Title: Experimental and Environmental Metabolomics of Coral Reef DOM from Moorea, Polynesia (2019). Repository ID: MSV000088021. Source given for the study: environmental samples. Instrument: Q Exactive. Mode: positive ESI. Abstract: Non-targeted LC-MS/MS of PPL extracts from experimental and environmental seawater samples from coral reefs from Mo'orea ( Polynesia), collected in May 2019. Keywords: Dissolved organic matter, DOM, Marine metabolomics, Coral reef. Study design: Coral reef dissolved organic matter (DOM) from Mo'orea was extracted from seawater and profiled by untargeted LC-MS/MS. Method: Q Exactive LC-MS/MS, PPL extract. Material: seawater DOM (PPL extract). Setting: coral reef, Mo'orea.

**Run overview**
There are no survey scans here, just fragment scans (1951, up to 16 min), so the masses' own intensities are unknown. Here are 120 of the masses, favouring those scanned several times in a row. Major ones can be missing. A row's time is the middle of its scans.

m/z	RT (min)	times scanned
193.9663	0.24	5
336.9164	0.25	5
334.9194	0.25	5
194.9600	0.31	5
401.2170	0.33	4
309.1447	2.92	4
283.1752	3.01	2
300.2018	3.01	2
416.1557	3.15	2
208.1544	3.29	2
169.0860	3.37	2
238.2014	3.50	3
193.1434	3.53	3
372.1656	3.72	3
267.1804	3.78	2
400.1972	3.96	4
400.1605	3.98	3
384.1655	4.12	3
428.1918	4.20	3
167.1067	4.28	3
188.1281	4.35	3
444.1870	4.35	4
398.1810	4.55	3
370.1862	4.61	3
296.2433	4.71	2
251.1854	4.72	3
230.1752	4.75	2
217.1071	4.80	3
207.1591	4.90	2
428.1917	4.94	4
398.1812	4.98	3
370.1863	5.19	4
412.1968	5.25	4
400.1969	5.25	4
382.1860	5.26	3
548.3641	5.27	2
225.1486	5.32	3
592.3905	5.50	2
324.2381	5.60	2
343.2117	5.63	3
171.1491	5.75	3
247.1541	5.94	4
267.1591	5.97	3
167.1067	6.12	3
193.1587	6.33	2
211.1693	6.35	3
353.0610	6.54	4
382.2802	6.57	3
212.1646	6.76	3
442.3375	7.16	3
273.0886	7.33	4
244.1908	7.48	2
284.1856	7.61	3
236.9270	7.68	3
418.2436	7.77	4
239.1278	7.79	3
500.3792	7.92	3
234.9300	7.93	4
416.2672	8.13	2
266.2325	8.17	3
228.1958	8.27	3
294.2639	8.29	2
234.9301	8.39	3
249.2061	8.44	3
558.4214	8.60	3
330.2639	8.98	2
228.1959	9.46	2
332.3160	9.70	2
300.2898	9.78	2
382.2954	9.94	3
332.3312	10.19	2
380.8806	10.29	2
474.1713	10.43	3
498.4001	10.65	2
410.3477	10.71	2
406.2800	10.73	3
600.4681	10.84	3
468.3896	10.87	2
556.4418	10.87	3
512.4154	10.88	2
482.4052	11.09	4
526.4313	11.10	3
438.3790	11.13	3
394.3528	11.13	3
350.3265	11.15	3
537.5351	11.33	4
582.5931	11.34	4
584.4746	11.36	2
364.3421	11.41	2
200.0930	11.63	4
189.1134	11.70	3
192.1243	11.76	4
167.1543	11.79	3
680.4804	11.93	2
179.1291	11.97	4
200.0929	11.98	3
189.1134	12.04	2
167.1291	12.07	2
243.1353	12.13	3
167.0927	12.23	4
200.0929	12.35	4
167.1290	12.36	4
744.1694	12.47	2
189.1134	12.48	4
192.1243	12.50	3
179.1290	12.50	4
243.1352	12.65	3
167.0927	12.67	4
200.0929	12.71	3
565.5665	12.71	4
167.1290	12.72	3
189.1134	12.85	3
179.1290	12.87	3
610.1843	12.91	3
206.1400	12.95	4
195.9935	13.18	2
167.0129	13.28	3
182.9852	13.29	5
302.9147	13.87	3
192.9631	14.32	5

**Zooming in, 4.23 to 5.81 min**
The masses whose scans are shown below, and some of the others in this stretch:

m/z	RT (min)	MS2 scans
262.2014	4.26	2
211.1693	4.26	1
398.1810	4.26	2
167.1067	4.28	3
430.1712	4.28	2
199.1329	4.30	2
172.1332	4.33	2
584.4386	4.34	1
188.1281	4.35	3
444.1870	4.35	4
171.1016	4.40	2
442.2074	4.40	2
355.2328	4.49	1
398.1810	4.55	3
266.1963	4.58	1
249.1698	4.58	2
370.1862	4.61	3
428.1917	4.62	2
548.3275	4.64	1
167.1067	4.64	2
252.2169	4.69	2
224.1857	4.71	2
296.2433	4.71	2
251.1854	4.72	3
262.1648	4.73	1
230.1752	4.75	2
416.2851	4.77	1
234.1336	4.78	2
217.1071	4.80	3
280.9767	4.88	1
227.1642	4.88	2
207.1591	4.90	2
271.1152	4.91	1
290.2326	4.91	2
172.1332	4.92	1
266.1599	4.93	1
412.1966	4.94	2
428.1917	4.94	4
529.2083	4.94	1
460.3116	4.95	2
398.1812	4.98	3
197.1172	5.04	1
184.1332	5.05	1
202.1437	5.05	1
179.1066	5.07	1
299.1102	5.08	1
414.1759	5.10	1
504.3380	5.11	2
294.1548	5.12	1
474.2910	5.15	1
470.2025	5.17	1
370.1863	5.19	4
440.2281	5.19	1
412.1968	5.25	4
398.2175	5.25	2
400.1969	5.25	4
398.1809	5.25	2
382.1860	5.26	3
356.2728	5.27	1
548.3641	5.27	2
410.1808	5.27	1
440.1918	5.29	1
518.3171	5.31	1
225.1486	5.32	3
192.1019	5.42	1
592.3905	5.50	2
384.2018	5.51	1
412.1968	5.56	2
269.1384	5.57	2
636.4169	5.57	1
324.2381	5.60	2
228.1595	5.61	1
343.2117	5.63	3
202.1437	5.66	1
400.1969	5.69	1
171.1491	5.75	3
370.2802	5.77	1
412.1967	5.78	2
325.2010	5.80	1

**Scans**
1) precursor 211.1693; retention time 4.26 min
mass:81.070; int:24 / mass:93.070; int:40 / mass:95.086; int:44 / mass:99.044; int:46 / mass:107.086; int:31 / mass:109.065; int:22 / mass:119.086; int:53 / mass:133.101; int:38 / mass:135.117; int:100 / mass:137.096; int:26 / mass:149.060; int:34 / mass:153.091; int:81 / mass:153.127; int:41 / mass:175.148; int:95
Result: C13H23O2+; most likely C13H22O2 as [M+H]+. No structure assigned. Confidence 0.89.
Peaks: 175.148 C13H19+ loss of 2 H2O; 153.127 C10H17O+ loss of C3H6O; 153.091 C9H13O2+ loss of C4H10; 137.096 C9H13O+ loss of C4H10O; 135.117 C10H15+ loss of C3H8O2; 133.101 C10H13+; 109.065 C7H9O+ loss of C6H14O; 107.086 C8H11+ loss of C5H12O2; 99.044 C5H7O2+ loss of C8H16; 95.086 C7H11+ loss of C6H12O2; 93.070 C7H9+ loss of C6H14O2; 81.070 C6H9+ loss of C7H14O2

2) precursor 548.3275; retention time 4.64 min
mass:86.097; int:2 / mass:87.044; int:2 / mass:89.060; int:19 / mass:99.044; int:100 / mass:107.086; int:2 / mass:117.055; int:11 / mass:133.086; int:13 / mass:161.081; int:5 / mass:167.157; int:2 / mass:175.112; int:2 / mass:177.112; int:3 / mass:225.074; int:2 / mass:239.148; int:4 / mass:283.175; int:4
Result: C23H50NO13+; most likely C23H46O13 as [M+NH4]+. No structure assigned. Confidence 0.96.
Structure candidates for C23H46O13 [M+NH4]+, most likely first: O=C(O)CCOCCOCCOCCOCCOCCOCCOCCOCCOCCOCCO: 0.13; O=C(CCOCCOCCOCCOCCOCCOCCOCCOCCOCCO)OCCO (in silico): 0.08; something else: 0.79
Peaks: 161.081 C7H13O4+; 133.086 C6H13O3+; 117.055 C5H9O3+; 99.044 C5H7O2+; 89.060 C4H9O2+

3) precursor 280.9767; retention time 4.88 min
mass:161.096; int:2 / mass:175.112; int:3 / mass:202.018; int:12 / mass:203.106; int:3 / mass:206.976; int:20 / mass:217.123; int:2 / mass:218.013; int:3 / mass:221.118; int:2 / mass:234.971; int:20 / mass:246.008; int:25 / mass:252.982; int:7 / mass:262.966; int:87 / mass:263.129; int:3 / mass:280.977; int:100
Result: C13H7Cl2O3+; most likely C13H6Cl2O3 as [M+H]+. No structure assigned. Confidence 0.77.
Peaks: 280.977 C13H7Cl2O3+ precursor; 262.966 C13H5Cl2O2+ loss of H2O; 252.982 C12H7Cl2O2+ loss of CO; 246.008 C13H7ClO3+•; 234.971 C12H5Cl2O+ loss of CH2O2; 206.976 C11H5Cl2+ loss of C2H2O3; 202.018 C12H7ClO+•

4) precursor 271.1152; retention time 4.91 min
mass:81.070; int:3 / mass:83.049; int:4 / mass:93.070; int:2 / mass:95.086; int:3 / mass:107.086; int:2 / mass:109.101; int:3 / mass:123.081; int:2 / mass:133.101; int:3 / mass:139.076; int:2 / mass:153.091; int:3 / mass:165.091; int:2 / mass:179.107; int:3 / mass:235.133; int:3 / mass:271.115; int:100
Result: C11H20NaO6+; most likely C11H20O6 as [M+Na]+. No structure assigned. This ion alone may not settle the call. Confidence 0.92.
Peaks: 271.115 C11H20NaO6+ precursor; 179.107 C11H15O2+; 165.091 C10H13O2+; 153.091 C9H13O2+; 139.076 C8H11O2+; 133.101 C10H13+; 123.081 C8H11O+; 109.101 C8H13+ loss of C3H7NaO6; 107.086 C8H11+; 95.086 C7H11+ loss of C4H9NaO6; 93.070 C7H9+; 83.049 C5H7O+ loss of C6H13NaO5; 81.070 C6H9+ loss of C5H11NaO6

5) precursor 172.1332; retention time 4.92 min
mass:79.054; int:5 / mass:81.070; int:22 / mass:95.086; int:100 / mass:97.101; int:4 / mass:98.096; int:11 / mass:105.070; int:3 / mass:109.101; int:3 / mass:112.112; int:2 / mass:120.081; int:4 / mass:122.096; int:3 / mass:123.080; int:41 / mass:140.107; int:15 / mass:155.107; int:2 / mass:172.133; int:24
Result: Ion formula C9H18NO2+; adduct and structure open. Confidence 0.97.
Peaks: 172.133 C9H18NO2+ precursor; 140.107 C8H14NO+ loss of CH4O; 123.080 C8H11O+; 120.081 C8H10N+; 98.096 C6H12N+ loss of C3H6O2; 95.086 C7H11+ loss of C2H7NO2; 81.070 C6H9+ loss of C3H9NO2; 79.054 C6H7+

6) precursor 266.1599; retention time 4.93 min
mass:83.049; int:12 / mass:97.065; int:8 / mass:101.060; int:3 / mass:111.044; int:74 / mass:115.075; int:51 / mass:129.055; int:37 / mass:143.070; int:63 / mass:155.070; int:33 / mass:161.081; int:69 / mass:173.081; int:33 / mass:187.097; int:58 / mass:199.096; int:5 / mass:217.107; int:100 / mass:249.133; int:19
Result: Comes out with scan 4, and the two masses fit one molecule, C11H20O6, as [M+Na]+ there and [M+NH4]+ here. That would make the ion C11H24NO6+.
Structure candidates for C11H20O6 [M+NH4]+, most likely first: 6-O-[2-(2-hydroxyethoxy)ethyl] 1-O-methyl hexanedioate, COC(=O)CCCCC(=O)OCCOCCO (in silico): 0.15; O=C(O)CCCCCC(=O)OCCOCCO (in silico): 0.03; something else: 0.82
Peaks: 249.133 C11H21O6+ loss of NH3; 217.107 C10H17O5+; 199.096 C10H15O4+; 187.097 C9H15O4+; 173.081 C8H13O4+; 161.081 C7H13O4+ loss of C4H11NO2; 155.070 C8H11O3+; 143.070 C7H11O3+; 129.055 C6H9O3+; 115.075 C6H11O2+ loss of C5H13NO4; 111.044 C6H7O2+; 97.065 C6H9O+; 83.049 C5H7O+

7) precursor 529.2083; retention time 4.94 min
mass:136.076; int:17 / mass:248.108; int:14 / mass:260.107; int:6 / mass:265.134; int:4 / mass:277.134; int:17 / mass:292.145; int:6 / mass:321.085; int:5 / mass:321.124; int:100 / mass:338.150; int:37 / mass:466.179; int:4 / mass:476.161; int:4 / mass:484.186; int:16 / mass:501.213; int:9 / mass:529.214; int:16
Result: C29H29N4O6+; most likely C29H28N4O6 as [M+H]+. No structure assigned. Confidence 0.97. Class: Carboxylic acids and derivatives.
Structure candidates for C29H28N4O6 [M+H]+, most likely first: NC1Cc2ccc(O)c(c2)-c2ccc3[nH]cc(c3c2)CC(C(=O)O)NC(=O)C(Cc2ccc(O)cc2)NC1=O (in silico): 0.07; NC1Cc2ccc(O)c(c2)-n2cc(c3ccccc32)CC(C(=O)O)NC(=O)C(Cc2ccc(O)cc2)NC1=O: 0.05; something else: 0.88
Peaks: 529.214 C29H29N4O6+ precursor; 501.213 C28H29N4O5+ loss of CO; 476.161 C29H22N3O4+ loss of 2 H2O + NH3; 338.150 C19H20N3O3+ loss of C10H9NO3; 321.124 C19H17N2O3+; 292.145 C18H18N3O+; 277.134 C18H17N2O+; 265.134 C17H17N2O+; 260.107 C18H14NO+; 248.108 C17H14NO+; 136.076 C8H10NO+

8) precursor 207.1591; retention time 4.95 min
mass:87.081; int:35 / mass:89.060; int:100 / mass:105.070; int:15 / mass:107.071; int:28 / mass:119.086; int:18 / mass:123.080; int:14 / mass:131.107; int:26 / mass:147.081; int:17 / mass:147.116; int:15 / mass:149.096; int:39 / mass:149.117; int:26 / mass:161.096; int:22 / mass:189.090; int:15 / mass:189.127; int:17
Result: C10H23O4+; most likely C10H22O4 as [M+H]+. No structure assigned. Confidence 0.98. Class: Organooxygen compounds.
Peaks: 149.117 C7H17O3+ loss of C3H6O; 131.107 C7H15O2+ loss of C3H8O2; 123.080 C8H11O+; 119.086 C9H11+; 107.071 C4H11O3+ loss of C6H12O; 105.070 C8H9+; 89.060 C4H9O2+ loss of C6H14O2; 87.081 C5H11O+ loss of C5H12O3

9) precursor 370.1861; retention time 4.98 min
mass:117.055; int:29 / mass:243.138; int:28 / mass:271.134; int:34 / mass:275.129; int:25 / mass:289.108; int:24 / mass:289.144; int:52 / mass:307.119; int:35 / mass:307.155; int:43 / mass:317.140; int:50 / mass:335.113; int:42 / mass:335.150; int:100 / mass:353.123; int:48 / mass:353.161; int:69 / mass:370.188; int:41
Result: C18H28NO7+; most likely C18H24O7 as [M+NH4]+. No structure assigned. Confidence 0.96.
Peaks: 370.188 C18H28NO7+ precursor; 335.150 C18H23O6+ loss of H2O + NH3; 307.119 C16H19O6+; 289.144 C17H21O4+; 275.129 C16H19O4+; 271.134 C17H19O3+; 243.138 C16H19O2+; 117.055 C5H9O3+

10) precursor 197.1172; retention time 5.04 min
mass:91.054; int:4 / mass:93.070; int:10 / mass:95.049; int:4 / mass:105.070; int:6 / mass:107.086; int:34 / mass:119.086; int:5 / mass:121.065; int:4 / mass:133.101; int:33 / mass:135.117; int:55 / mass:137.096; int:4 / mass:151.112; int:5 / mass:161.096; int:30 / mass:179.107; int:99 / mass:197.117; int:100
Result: C11H16O3, seen as [M+H]+. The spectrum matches Loliolide, CC1(C)CC(O)CC2(C)OC(=O)C=C12 (MSI level 2). No standard was run, so an isomer is possible.
Peaks: 197.117 C11H17O3+ precursor; 179.107 C11H15O2+ loss of H2O; 161.096 C11H13O+ loss of 2 H2O; 151.112 C10H15O+ loss of CH2O2; 137.096 C9H13O+ loss of C2H4O2; 135.117 C10H15+ loss of CH2O3; 133.101 C10H13+ loss of CH2O2 + H2O; 121.065 C8H9O+ loss of C3H8O2; 119.086 C9H11+ loss of C2H6O3; 107.086 C8H11+ loss of C3H6O3; 105.070 C8H9+ loss of C3H8O3; 95.049 C6H7O+ loss of C5H10O2; 93.070 C7H9+ loss of C4H8O3; 91.054 C7H7+ loss of C4H10O3

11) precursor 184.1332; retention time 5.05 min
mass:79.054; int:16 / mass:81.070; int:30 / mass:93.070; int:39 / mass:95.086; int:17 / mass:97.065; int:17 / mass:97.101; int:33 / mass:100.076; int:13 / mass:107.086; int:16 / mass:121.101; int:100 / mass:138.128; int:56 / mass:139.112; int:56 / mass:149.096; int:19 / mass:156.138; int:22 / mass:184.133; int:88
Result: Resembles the [M+H-H2O]+ spectrum of Sebacic acid (O=C(O)CCCCCCCCC(=O)O, m/z 185.1172); the precursor differs by +HN -O. 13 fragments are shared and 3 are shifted. That gives C10H18NO2+. The link is tentative.
Peaks: 184.133 C10H18NO2+ precursor; 156.138 C9H18NO+ loss of CO; 149.096 C10H13O+ loss of H2O + NH3; 139.112 C9H15O+ loss of CH3NO; 138.128 C9H16N+ loss of CH2O2; 121.101 C9H13+ loss of CH5NO2; 107.086 C8H11+ loss of C2H7NO2; 97.101 C7H13+ loss of C3H5NO2; 97.065 C6H9O+ loss of C4H9NO; 95.086 C7H11+ loss of C3H7NO2; 93.070 C7H9+ loss of C3H9NO2; 81.070 C6H9+ loss of C4H9NO2; 79.054 C6H7+ loss of C4H11NO2

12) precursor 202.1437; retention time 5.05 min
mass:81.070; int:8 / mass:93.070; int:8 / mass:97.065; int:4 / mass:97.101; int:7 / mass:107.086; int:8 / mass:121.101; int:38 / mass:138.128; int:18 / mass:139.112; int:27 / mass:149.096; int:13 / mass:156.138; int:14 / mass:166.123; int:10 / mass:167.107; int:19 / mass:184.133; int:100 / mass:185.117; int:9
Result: [M+H]+ of C10H19NO3; best candidate, uncertain: 10-amino-10-oxodecanoic acid, NC(=O)CCCCCCCCC(=O)O. Confidence 0.62. Class: Fatty Acyls.
Structure candidates for C10H19NO3 [M+H]+, most likely first: 10-amino-10-oxodecanoic acid, NC(=O)CCCCCCCCC(=O)O: 0.62; 8-amino-3,6-dimethyl-8-oxooctanoic acid, CC(CCC(C)CC(=O)O)CC(N)=O: 0.08; something else: 0.30
Peaks: 185.117 C10H17O3+ loss of NH3; 184.133 C10H18NO2+ loss of H2O; 167.107 C10H15O2+ loss of H2O + NH3; 166.123 C10H16NO+ loss of 2 H2O; 156.138 C9H18NO+ loss of CH2O2; 149.096 C10H13O+ loss of 2 H2O + NH3; 139.112 C9H15O+ loss of CH5NO2; 138.128 C9H16N+ loss of CH2O2 + H2O; 121.101 C9H13+; 107.086 C8H11+; 97.101 C7H13+ loss of C3H7NO3; 97.065 C6H9O+ loss of C4H11NO2; 93.070 C7H9+; 81.070 C6H9+ loss of C4H11NO3

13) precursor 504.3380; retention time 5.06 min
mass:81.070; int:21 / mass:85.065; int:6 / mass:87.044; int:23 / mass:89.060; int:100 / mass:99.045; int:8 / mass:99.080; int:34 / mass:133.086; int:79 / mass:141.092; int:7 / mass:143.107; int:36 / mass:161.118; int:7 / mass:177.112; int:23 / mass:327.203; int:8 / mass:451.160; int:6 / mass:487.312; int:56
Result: C22H50NO11+; most likely C22H46O11 as [M+NH4]+. No structure assigned. Confidence 0.96. Class: Organooxygen compounds.
Peaks: 487.312 C22H47O11+ loss of NH3; 177.112 C8H17O4+; 161.118 C8H17O3+; 143.107 C8H15O2+; 141.092 C8H13O2+; 133.086 C6H13O3+; 99.080 C6H11O+; 99.045 C5H7O2+; 89.060 C4H9O2+; 87.044 C4H7O2+; 85.065 C5H9O+; 81.070 C6H9+

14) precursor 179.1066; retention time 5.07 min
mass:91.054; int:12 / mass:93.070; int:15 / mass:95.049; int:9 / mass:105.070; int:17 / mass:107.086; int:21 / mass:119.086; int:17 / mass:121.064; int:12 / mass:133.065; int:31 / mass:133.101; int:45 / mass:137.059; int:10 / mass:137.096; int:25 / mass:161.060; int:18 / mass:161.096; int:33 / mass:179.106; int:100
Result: Appears at about the same time as scan 10, and the two masses fit one molecule, C11H16O3, as [M+H]+ there and [M+H-H2O]+ here. So this ion is probably C11H15O2+.
Peaks: 179.106 C11H15O2+ precursor; 161.096 C11H13O+ loss of H2O; 137.096 C9H13O+ loss of C2H2O; 137.059 C8H9O2+ loss of C3H6; 133.101 C10H13+ loss of CH2O2; 133.065 C9H9O+ loss of C2H6O; 121.064 C8H9O+ loss of C3H6O; 119.086 C9H11+ loss of C2H4O2; 107.086 C8H11+ loss of C3H4O2; 105.070 C8H9+ loss of C3H6O2; 95.049 C6H7O+ loss of C5H8O; 93.070 C7H9+ loss of C4H6O2; 91.054 C7H7+ loss of C4H8O2

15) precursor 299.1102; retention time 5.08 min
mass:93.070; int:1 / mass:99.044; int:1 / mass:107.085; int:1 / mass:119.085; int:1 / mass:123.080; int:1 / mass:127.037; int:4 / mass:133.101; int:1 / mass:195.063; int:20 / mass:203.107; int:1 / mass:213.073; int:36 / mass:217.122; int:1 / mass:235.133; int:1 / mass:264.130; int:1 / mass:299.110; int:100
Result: C12H20NaO7+; most likely C12H20O7 as [M+Na]+. No structure assigned. Confidence 0.99.
Structure candidates for C12H20O7 [M+Na]+, most likely first: 3R-[3R-(3R-Hydroxybutyryloxy)-butyryloxy)buteric acid, CC(O)CC(=O)OC(C)CC(=O)OC(C)CC(=O)O: 0.49; something else: 0.51
Peaks: 299.110 C12H20NaO7+ precursor; 213.073 C8H14NaO5+ loss of C4H6O2; 195.063 C8H12NaO4+ loss of C4H8O3; 127.037 C4H8NaO3+ loss of C8H12O4

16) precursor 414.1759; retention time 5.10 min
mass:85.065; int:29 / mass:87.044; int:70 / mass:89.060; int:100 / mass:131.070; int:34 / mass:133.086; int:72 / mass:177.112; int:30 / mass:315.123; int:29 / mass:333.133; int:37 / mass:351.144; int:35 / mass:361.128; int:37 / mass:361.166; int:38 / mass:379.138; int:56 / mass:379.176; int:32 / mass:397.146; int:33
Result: C19H28NO9+; most likely C19H24O9 as [M+NH4]+. No structure assigned. Confidence 0.95.
Peaks: 379.138 C19H23O8+ loss of H2O + NH3; 361.128 C19H21O7+ loss of 2 H2O + NH3; 351.144 C18H23O7+ loss of CH5NO2; 333.133 C18H21O6+; 315.123 C18H19O5+; 177.112 C8H17O4+; 133.086 C6H13O3+; 131.070 C6H11O3+; 89.060 C4H9O2+; 87.044 C4H7O2+; 85.065 C5H9O+

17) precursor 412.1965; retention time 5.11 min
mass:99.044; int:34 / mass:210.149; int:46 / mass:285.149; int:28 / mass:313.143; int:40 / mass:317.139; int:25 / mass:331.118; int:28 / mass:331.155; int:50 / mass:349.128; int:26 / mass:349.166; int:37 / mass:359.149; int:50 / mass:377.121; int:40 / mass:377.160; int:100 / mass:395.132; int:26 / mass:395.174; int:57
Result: Ion formula C20H30NO8+; adduct and structure open. Confidence 1.00.
Peaks: 377.160 C20H25O7+ loss of H2O + NH3; 359.149 C20H23O6+ loss of 2 H2O + NH3; 349.128 C18H21O7+; 331.155 C19H23O5+; 331.118 C18H19O6+; 317.139 C18H21O5+; 313.143 C19H21O4+; 285.149 C18H21O3+; 210.149 C12H20NO2+; 99.044 C5H7O2+

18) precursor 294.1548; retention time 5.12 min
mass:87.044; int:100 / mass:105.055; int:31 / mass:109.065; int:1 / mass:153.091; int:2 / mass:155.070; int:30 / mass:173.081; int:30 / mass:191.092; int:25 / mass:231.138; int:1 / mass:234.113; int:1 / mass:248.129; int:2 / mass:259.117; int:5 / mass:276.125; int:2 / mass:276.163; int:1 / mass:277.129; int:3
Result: Elutes with scan 15, and together they fit one molecule, C12H20O7, as [M+Na]+ there and [M+NH4]+ here. [M+NH4]+ of C12H20O7; best candidate, uncertain: 3R-[3R-(3R-Hydroxybutyryloxy)-butyryloxy)buteric acid, CC(O)CC(=O)OC(C)CC(=O)OC(C)CC(=O)O. Confidence 0.70. Class: Carboxylic acids and derivatives.
Structure candidates for C12H20O7 [M+NH4]+, most likely first: 3R-[3R-(3R-Hydroxybutyryloxy)-butyryloxy)buteric acid, CC(O)CC(=O)OC(C)CC(=O)OC(C)CC(=O)O: 0.70; something else: 0.30
Peaks: 191.092 C8H15O5+ loss of C4H9NO2; 173.081 C8H13O4+ loss of C4H11NO3; 155.070 C8H11O3+; 105.055 C4H9O3+ loss of C8H15NO4; 87.044 C4H7O2+

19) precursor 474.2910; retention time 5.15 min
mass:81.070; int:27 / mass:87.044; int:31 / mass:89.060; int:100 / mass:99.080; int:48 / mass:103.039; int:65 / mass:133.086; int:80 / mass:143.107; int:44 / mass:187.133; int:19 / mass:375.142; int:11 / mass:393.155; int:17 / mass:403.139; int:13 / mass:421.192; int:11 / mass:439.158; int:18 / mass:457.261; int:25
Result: C20H44NO11+; most likely C20H40O11 as [M+NH4]+. No structure assigned. Confidence 0.95.
Peaks: 187.133 C10H19O3+; 143.107 C8H15O2+; 133.086 C6H13O3+; 103.039 C4H7O3+; 99.080 C6H11O+; 89.060 C4H9O2+; 87.044 C4H7O2+; 81.070 C6H9+

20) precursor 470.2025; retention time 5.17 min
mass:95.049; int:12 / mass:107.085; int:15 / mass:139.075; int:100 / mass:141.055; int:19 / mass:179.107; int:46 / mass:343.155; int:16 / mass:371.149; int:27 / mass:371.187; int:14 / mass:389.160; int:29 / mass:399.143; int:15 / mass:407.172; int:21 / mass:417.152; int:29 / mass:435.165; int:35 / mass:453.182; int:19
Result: C22H32NO10+; most likely C22H28O10 as [M+NH4]+. No structure assigned. Confidence 0.95.
Peaks: 435.165 C22H27O9+ loss of H2O + NH3; 399.143 C22H23O7+; 389.160 C21H25O7+; 371.149 C21H23O6+; 343.155 C20H23O5+; 179.107 C11H15O2+; 141.055 C7H9O3+; 139.075 C8H11O2+; 107.085 C8H11+; 95.049 C6H7O+

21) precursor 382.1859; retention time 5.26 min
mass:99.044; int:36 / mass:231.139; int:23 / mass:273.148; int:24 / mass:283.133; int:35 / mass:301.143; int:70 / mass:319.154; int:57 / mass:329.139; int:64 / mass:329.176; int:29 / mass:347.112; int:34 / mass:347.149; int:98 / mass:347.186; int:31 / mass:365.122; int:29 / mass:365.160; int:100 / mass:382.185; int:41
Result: Ion formula C19H28NO7+; adduct and structure open. Confidence 1.00.
Peaks: 382.185 C19H28NO7+ precursor; 365.160 C19H25O7+ loss of NH3; 347.149 C19H23O6+ loss of H2O + NH3; 329.139 C19H21O5+ loss of 2 H2O + NH3; 319.154 C18H23O5+ loss of CH5NO2; 301.143 C18H21O4+; 283.133 C18H19O3+; 273.148 C17H21O3+ loss of C2H7NO4; 231.139 C15H19O2+ loss of C4H9NO5; 99.044 C5H7O2+

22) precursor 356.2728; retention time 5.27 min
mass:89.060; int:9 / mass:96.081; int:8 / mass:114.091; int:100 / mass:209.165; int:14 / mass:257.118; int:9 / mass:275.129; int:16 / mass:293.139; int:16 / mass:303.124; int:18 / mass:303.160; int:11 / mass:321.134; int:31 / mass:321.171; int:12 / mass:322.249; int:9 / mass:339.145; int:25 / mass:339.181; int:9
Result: Fragments with one fitting formula: 114.091 C6H12NO+, 96.081 C6H10N+, 89.060 C4H9O2+. Formula: undetermined. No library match.

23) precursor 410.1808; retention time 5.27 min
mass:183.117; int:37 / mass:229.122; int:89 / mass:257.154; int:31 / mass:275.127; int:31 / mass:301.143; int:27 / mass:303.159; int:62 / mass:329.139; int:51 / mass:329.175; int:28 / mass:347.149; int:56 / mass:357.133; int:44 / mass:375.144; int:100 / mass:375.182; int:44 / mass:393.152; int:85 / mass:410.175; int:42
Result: C20H28NO8+; most likely C20H24O8 as [M+NH4]+. No structure assigned. Confidence 0.96.
Peaks: 375.144 C20H23O7+ loss of H2O + NH3; 357.133 C20H21O6+ loss of 2 H2O + NH3; 347.149 C19H23O6+ loss of CH5NO2; 329.139 C19H21O5+; 303.159 C18H23O4+ loss of C2H5NO4; 301.143 C18H21O4+ loss of C2H7NO4; 257.154 C17H21O2+ loss of C3H7NO6; 229.122 C15H17O2+ loss of C5H11NO6; 183.117 C14H15+

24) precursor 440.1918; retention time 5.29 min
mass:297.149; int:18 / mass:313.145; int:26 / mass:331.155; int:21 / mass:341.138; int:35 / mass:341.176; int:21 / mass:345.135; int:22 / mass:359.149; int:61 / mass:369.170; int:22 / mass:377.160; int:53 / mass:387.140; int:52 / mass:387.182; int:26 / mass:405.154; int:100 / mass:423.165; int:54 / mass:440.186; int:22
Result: C21H30NO9+; most likely C21H26O9 as [M+NH4]+. No structure assigned. Confidence 0.96.
Peaks: 423.165 C21H27O9+ loss of NH3; 405.154 C21H25O8+ loss of H2O + NH3; 377.160 C20H25O7+ loss of CH5NO2; 359.149 C20H23O6+; 341.138 C20H21O5+; 331.155 C19H23O5+ loss of C2H7NO4; 313.145 C19H21O4+; 297.149 C19H21O3+

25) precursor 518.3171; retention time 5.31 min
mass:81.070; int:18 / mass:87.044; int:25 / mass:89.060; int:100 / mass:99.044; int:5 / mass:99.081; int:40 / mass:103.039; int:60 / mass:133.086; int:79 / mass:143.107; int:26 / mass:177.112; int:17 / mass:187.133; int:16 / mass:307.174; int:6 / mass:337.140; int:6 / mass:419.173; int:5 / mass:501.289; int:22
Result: C22H48NO12+; most likely C22H44O12 as [M+NH4]+. No structure assigned. Confidence 0.98.
Peaks: 187.133 C10H19O3+; 177.112 C8H17O4+; 143.107 C8H15O2+; 133.086 C6H13O3+; 103.039 C4H7O3+; 99.081 C6H11O+; 99.044 C5H7O2+; 89.060 C4H9O2+; 87.044 C4H7O2+; 81.070 C6H9+

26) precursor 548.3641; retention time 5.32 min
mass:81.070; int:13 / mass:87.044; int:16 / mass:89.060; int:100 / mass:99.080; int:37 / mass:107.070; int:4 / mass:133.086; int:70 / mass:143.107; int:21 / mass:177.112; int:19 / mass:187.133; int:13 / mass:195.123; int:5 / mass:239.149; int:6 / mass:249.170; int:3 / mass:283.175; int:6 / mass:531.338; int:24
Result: C24H54NO12+; most likely C24H50O12 as [M+NH4]+. No structure assigned. Confidence 0.99. Class: Organooxygen compounds.
Peaks: 531.338 C24H51O12+ loss of NH3; 283.175 C12H27O7+; 239.149 C10H23O6+; 195.123 C8H19O5+; 187.133 C10H19O3+; 177.112 C8H17O4+; 143.107 C8H15O2+; 133.086 C6H13O3+; 107.070 C4H11O3+; 99.080 C6H11O+; 89.060 C4H9O2+; 87.044 C4H7O2+; 81.070 C6H9+

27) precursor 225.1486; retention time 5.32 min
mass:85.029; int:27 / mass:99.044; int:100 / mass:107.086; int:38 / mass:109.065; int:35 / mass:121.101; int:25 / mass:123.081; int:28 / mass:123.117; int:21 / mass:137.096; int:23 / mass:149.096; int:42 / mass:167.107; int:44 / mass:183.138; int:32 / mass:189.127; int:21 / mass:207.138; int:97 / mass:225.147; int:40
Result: Ion formula C13H21O3+; adduct and structure open. Confidence 1.00.
Peaks: 225.147 C13H21O3+ precursor; 207.138 C13H19O2+ loss of H2O; 189.127 C13H17O+ loss of 2 H2O; 183.138 C11H19O2+ loss of C2H2O; 167.107 C10H15O2+ loss of C3H6O; 149.096 C10H13O+ loss of C3H8O2; 137.096 C9H13O+ loss of C4H8O2; 123.117 C9H15+ loss of C4H6O3; 123.081 C8H11O+ loss of C5H10O2; 121.101 C9H13+ loss of C4H8O3; 109.065 C7H9O+ loss of C6H12O2; 107.086 C8H11+ loss of C5H10O3; 99.044 C5H7O2+ loss of C8H14O; 85.029 C4H5O2+ loss of C9H16O

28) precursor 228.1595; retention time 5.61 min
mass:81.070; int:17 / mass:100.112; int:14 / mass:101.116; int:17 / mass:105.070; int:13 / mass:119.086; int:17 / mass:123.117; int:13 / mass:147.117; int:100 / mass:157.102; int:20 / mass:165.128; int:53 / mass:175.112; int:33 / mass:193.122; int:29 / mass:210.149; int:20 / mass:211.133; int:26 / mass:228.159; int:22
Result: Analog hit: a known compound | NC(CCCCCC(=O)O)CCCCC(=O)O | [M+H]+ | delta -18.0106 | -H2O. 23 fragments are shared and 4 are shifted. That gives C12H22NO3+. Treat the relationship as a lead only.
Peaks: 228.159 C12H22NO3+ precursor; 211.133 C12H19O3+ loss of NH3; 193.122 C12H17O2+ loss of H2O + NH3; 175.112 C12H15O+ loss of 2 H2O + NH3; 165.128 C11H17O+ loss of CH5NO2; 157.102 C12H13+; 147.117 C11H15+; 123.117 C9H15+ loss of C3H7NO3; 119.086 C9H11+; 105.070 C8H9+; 81.070 C6H9+ loss of C6H13NO3

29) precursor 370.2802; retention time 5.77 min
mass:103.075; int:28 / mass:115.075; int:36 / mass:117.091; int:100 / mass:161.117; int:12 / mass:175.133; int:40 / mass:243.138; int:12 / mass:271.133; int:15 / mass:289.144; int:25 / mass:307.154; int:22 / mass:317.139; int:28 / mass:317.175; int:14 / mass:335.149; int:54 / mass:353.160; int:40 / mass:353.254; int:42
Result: C17H40NO7+; most likely C17H36O7 as [M+NH4]+. No structure assigned. Confidence 0.93.
Peaks: 353.254 C17H37O7+ loss of NH3; 175.133 C9H19O3+; 161.117 C8H17O3+; 117.091 C6H13O2+; 115.075 C6H11O2+; 103.075 C5H11O2+

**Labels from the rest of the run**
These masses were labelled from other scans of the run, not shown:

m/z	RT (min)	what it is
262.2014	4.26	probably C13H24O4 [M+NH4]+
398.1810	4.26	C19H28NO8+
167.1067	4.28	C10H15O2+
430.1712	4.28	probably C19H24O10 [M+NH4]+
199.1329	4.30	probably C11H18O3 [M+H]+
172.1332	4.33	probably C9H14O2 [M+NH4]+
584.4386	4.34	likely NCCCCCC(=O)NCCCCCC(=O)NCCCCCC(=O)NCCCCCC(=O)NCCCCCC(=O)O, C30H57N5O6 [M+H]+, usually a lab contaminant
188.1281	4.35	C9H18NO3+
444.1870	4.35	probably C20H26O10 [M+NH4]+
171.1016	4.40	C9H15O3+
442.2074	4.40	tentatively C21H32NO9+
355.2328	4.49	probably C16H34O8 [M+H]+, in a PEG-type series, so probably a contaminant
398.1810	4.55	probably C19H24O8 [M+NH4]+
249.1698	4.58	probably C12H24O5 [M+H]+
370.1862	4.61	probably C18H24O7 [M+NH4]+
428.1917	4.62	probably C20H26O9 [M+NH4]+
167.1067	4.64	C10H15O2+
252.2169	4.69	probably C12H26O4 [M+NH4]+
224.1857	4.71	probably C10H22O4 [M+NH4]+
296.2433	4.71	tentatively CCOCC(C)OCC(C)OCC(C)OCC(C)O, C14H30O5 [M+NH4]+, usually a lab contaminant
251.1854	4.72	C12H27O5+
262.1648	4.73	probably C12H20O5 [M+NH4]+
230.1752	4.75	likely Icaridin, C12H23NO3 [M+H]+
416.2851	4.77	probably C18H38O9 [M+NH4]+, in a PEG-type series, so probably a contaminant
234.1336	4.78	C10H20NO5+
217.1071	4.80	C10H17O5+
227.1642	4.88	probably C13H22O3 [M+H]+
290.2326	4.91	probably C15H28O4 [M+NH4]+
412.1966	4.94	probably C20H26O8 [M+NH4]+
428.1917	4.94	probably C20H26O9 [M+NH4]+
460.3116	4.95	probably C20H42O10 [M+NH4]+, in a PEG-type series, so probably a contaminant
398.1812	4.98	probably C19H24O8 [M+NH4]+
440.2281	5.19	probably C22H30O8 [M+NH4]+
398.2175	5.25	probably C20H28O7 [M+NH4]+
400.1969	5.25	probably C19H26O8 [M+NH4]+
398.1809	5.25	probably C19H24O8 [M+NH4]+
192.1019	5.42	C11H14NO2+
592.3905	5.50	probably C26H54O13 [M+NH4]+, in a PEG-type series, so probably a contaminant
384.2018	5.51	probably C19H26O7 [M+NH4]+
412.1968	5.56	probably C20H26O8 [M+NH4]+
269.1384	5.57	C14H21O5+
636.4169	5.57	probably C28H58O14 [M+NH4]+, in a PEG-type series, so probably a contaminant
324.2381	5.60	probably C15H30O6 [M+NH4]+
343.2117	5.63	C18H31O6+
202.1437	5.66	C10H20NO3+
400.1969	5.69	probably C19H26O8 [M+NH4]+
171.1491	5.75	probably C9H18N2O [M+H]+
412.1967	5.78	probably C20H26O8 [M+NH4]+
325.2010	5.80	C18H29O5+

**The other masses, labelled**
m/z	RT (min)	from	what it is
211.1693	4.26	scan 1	probably C13H22O2 [M+H]+
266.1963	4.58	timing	probably [M+NH4]+ of the molecule that gives 249.1698 (C12H24O5)
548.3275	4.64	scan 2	probably C23H46O13 [M+NH4]+, in a PEG-type series, so probably a contaminant
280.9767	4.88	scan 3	probably C13H6Cl2O3 [M+H]+
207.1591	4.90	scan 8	probably C10H22O4 [M+H]+
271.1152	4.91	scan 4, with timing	probably [M+Na]+ of the molecule that gives 266.1599 (C11H20O6)
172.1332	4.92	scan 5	C9H18NO2+
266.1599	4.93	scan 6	probably C11H20O6 [M+NH4]+
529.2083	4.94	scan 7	probably C29H28N4O6 [M+H]+
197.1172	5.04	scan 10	putatively Loliolide, C11H16O3 [M+H]+
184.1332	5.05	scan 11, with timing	probably [M+H-H2O]+ of the molecule that gives 202.1437 (tentatively 10-amino-10-oxodecanoic acid)
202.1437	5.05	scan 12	tentatively 10-amino-10-oxodecanoic acid, C10H19NO3 [M+H]+
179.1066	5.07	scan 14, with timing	probably [M+H-H2O]+ of the molecule that gives 197.1172 (putatively Loliolide)
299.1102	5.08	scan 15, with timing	probably [M+Na]+ of the molecule that gives 294.1548 (C12H20O7)
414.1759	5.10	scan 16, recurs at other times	probably C19H24O9 [M+NH4]+ (perhaps background, or a peak's tail)
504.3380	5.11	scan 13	probably C22H46O11 [M+NH4]+, in a PEG-type series, so probably a contaminant
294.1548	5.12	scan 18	tentatively 3R-[3R-(3R-Hydroxybutyryloxy)-butyryloxy)buteric acid, C12H20O7 [M+NH4]+
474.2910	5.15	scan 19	probably C20H40O11 [M+NH4]+
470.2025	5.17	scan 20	probably C22H28O10 [M+NH4]+
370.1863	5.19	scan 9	probably C18H24O7 [M+NH4]+
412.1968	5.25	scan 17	C20H30NO8+
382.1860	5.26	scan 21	C19H28NO7+
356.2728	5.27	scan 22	no label
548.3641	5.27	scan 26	probably C24H50O12 [M+NH4]+, in a PEG-type series, so probably a contaminant
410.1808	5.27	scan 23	probably C20H24O8 [M+NH4]+
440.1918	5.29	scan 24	probably C21H26O9 [M+NH4]+
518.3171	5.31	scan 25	probably C22H44O12 [M+NH4]+
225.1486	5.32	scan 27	C13H21O3+
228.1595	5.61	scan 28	C12H22NO3+
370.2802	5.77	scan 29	probably C17H36O7 [M+NH4]+

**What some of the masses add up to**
- At 4.58 min, 2 masses probably come from one molecule, C12H24O5: 249.1698 [M+H]+ and 266.1963 [M+NH4]+.
- At 4.93 min, 2 masses probably come from one molecule, C11H20O6: 266.1599 [M+NH4]+ and 271.1152 [M+Na]+.
- At 5.04 min, 2 masses probably come from one molecule, putatively Loliolide (C11H16O3): 197.1172 [M+H]+ and 179.1066 [M+H-H2O]+.
- At 5.05 min, 2 masses probably come from one molecule, tentatively 10-amino-10-oxodecanoic acid (C10H19NO3): 202.1437 [M+H]+ and 184.1332 [M+H-H2O]+.
- At 5.12 min, 2 masses probably come from one molecule, tentatively 3R-[3R-(3R-Hydroxybutyryloxy)-butyryloxy)buteric acid (C12H20O7): 294.1548 [M+NH4]+ and 299.1102 [M+Na]+.